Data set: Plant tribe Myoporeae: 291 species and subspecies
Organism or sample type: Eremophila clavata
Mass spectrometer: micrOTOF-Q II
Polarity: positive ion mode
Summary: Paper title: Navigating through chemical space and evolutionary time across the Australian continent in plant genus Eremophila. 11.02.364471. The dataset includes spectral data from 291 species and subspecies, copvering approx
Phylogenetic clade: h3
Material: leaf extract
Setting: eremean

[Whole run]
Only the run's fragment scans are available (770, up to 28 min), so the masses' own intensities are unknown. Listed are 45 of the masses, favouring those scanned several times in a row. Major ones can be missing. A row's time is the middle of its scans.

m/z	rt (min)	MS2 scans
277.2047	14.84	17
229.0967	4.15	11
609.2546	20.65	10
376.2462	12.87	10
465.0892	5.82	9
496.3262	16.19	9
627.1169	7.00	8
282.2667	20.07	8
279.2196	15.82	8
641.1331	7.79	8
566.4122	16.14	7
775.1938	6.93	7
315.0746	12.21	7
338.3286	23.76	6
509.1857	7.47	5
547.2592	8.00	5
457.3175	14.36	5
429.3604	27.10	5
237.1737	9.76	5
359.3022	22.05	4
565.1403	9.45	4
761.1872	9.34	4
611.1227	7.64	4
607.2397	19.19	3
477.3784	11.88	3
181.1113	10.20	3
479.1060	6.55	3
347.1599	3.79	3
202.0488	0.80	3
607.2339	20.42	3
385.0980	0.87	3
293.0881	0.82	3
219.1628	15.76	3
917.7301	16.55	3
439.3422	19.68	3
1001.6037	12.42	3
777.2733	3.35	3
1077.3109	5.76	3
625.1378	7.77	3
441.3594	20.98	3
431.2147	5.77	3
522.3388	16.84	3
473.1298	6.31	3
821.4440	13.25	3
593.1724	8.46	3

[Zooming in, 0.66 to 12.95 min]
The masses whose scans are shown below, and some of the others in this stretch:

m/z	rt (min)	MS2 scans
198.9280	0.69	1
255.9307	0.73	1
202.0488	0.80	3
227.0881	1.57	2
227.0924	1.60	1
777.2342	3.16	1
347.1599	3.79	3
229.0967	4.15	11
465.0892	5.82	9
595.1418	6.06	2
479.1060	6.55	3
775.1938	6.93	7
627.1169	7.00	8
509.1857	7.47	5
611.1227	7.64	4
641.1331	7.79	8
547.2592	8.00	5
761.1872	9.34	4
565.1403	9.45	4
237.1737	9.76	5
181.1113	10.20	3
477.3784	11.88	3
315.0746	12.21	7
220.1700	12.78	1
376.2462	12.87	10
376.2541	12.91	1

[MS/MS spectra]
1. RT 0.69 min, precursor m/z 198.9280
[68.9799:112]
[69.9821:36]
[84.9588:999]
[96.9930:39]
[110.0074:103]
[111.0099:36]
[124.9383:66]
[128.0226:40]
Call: Reads as inorganic or metal-containing ion.

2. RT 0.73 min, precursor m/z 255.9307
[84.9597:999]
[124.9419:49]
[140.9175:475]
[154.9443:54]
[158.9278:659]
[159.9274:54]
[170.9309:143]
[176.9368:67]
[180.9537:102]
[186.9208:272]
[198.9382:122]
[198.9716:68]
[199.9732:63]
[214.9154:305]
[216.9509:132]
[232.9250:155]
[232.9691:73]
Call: Reads as inorganic or metal-containing ion.

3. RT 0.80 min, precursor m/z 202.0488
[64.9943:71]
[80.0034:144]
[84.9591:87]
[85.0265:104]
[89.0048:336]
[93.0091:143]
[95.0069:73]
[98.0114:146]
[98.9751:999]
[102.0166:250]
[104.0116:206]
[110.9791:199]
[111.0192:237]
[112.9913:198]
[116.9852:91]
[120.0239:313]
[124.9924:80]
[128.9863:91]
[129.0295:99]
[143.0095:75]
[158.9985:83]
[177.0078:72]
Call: Probably not a sample metabolite as such: calcium adduct ion, CaC6H14N2OS+.

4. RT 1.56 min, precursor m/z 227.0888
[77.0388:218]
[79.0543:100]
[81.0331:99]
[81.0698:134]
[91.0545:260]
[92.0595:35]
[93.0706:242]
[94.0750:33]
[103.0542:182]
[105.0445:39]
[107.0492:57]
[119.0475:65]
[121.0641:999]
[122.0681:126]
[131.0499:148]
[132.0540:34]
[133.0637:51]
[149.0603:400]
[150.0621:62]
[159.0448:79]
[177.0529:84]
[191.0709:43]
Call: Tentatively Genipin, COC(=O)C1=COC(O)C2C(CO)=CCC12 (C11H14O5, [M+H]+). Likely class: Prenol lipids. A better scan would help confirm this.
Annotated peaks: 191.0709 = C11H11O3+ loss of 2 H2O; 177.0529 = C10H9O3+; 159.0448 = C10H7O2+; 149.0603 = C9H9O2+ loss of C2H6O3; 133.0637 = C9H9O+ loss of C2H6O4; 131.0499 = C9H7O+; 121.0641 = C8H9O+; 119.0475 = C8H7O+; 107.0492 = C7H7O+; 103.0542 = C8H7+; 93.0706 = C7H9+; 91.0545 = C7H7+; 81.0698 = C6H9+; 81.0331 = C5H5O+; 79.0543 = C6H7+; 77.0388 = C6H5+
Structure candidates for C11H14O5 [M+H]+, most likely first: Genipin, COC(=O)C1=COC(O)C2C(CO)=CCC12 (60%); Verbenalol, COC(=O)C1=COC(O)C2C(C)CC(=O)C12 (9%); COC1OC=C(C(=O)O)C2CC=C(CO)C12 (3%); not listed (28%)

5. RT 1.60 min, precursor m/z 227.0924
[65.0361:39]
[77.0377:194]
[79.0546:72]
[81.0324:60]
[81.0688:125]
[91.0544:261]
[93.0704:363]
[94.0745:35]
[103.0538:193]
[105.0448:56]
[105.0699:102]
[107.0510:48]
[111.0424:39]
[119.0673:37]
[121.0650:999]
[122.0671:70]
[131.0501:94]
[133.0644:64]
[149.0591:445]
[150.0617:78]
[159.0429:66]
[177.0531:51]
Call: [M+H]+ of C11H14O5; a weak lead is Genipin, COC(=O)C1=COC(O)C2C(CO)=CCC12 or something close to it. Likely class: Prenol lipids.
Annotated peaks: 177.0531 = C10H9O3+; 159.0429 = C10H7O2+; 149.0591 = C9H9O2+ loss of C2H6O3; 133.0644 = C9H9O+ loss of C2H6O4; 131.0501 = C9H7O+; 121.0650 = C8H9O+; 105.0699 = C8H9+; 103.0538 = C8H7+; 93.0704 = C7H9+; 91.0544 = C7H7+; 81.0688 = C6H9+; 81.0324 = C5H5O+; 79.0546 = C6H7+; 77.0377 = C6H5+
Structure candidates for C11H14O5 [M+H]+, most likely first: Genipin, COC(=O)C1=COC(O)C2C(CO)=CCC12 (44%); Verbenalol, COC(=O)C1=COC(O)C2C(C)CC(=O)C12 (11%); COC1OC=C(C(=O)O)C2CC=C(CO)C12 (3%); not listed (42%)

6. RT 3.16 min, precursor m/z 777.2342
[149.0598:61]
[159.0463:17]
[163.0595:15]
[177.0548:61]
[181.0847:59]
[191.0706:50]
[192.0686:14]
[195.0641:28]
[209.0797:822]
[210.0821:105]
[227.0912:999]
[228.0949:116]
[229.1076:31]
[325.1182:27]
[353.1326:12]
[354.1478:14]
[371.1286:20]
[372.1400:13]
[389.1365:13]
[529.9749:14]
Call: Best ion formula, uncertain: C33H45O21+.
Annotated peaks: 227.0912 = C11H15O5+; 209.0797 = C11H13O4+; 191.0706 = C11H11O3+; 181.0847 = C10H13O3+; 177.0548 = C10H9O3+; 149.0598 = C9H9O2+

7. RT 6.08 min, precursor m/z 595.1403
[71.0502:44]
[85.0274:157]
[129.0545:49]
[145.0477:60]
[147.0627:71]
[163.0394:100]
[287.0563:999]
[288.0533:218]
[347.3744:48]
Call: [M+H]+ of C30H26O13; a weak lead is Tiliroside, O=C(C=Cc1ccc(O)cc1)OCC1OC(Oc2c(-c3ccc(O)cc3)oc3cc(O)cc(O)c3c2=O)C(O)C(O)C1O or something close to it.
Annotated peaks: 287.0563 = C15H11O6+; 163.0394 = C9H7O3+; 145.0477 = C6H9O4+; 129.0545 = C6H9O3+; 85.0274 = C4H5O2+; 71.0502 = C4H7O+
Structure candidates for C30H26O13 [M+H]+, most likely first: Tiliroside, O=C(C=Cc1ccc(O)cc1)OCC1OC(Oc2c(-c3ccc(O)cc3)oc3cc(O)cc(O)c3c2=O)C(O)C(O)C1O (38%); not listed (62%)

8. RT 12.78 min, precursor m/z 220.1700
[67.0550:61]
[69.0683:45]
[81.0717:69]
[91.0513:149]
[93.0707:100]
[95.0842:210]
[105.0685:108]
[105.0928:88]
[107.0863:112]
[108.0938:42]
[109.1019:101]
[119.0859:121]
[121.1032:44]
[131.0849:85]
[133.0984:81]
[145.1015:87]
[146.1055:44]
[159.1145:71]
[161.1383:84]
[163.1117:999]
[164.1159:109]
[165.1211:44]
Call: Best ion formula, uncertain: C14H22NO+.
Annotated peaks: 163.1117 = C11H15O+ loss of C3H7N; 145.1015 = C11H13+ loss of C3H9NO; 131.0849 = C10H11+ loss of C4H11NO; 119.0859 = C9H11+; 109.1019 = C8H13+; 107.0863 = C8H11+; 105.0685 = C8H9+; 95.0842 = C7H11+; 93.0707 = C7H9+; 81.0717 = C6H9+; 69.0683 = C5H9+; 67.0550 = C5H7+

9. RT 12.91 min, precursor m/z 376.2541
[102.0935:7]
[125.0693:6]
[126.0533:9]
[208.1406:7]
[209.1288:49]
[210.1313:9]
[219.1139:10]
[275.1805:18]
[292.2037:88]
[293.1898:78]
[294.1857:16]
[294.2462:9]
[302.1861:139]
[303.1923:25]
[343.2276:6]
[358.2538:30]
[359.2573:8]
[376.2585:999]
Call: Best ion formula, uncertain: C21H34N3O3+.

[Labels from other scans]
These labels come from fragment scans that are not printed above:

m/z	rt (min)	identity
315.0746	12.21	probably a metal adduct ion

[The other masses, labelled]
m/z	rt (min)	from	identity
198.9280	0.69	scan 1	probably an inorganic or metal-containing ion
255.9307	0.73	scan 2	probably an inorganic or metal-containing ion
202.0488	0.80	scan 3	probably a calcium adduct ion
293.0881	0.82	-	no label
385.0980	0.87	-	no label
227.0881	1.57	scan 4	tentatively Genipin, C11H14O5 [M+H]+
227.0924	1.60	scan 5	tentatively Genipin or an isomer, C11H14O5 [M+H]+
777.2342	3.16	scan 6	tentatively C33H45O21+
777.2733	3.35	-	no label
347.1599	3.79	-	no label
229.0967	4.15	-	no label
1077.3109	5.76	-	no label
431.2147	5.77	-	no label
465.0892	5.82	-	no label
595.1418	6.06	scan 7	tentatively Tiliroside or an isomer, C30H26O13 [M+H]+
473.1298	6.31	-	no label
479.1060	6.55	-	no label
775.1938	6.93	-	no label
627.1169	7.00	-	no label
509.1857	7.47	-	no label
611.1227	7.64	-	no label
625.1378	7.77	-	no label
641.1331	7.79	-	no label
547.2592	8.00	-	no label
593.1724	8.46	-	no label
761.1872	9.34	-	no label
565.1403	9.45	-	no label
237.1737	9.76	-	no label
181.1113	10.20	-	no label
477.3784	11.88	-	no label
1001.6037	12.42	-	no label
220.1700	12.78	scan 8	tentatively C14H22NO+
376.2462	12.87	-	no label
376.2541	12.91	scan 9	tentatively C21H34N3O3+
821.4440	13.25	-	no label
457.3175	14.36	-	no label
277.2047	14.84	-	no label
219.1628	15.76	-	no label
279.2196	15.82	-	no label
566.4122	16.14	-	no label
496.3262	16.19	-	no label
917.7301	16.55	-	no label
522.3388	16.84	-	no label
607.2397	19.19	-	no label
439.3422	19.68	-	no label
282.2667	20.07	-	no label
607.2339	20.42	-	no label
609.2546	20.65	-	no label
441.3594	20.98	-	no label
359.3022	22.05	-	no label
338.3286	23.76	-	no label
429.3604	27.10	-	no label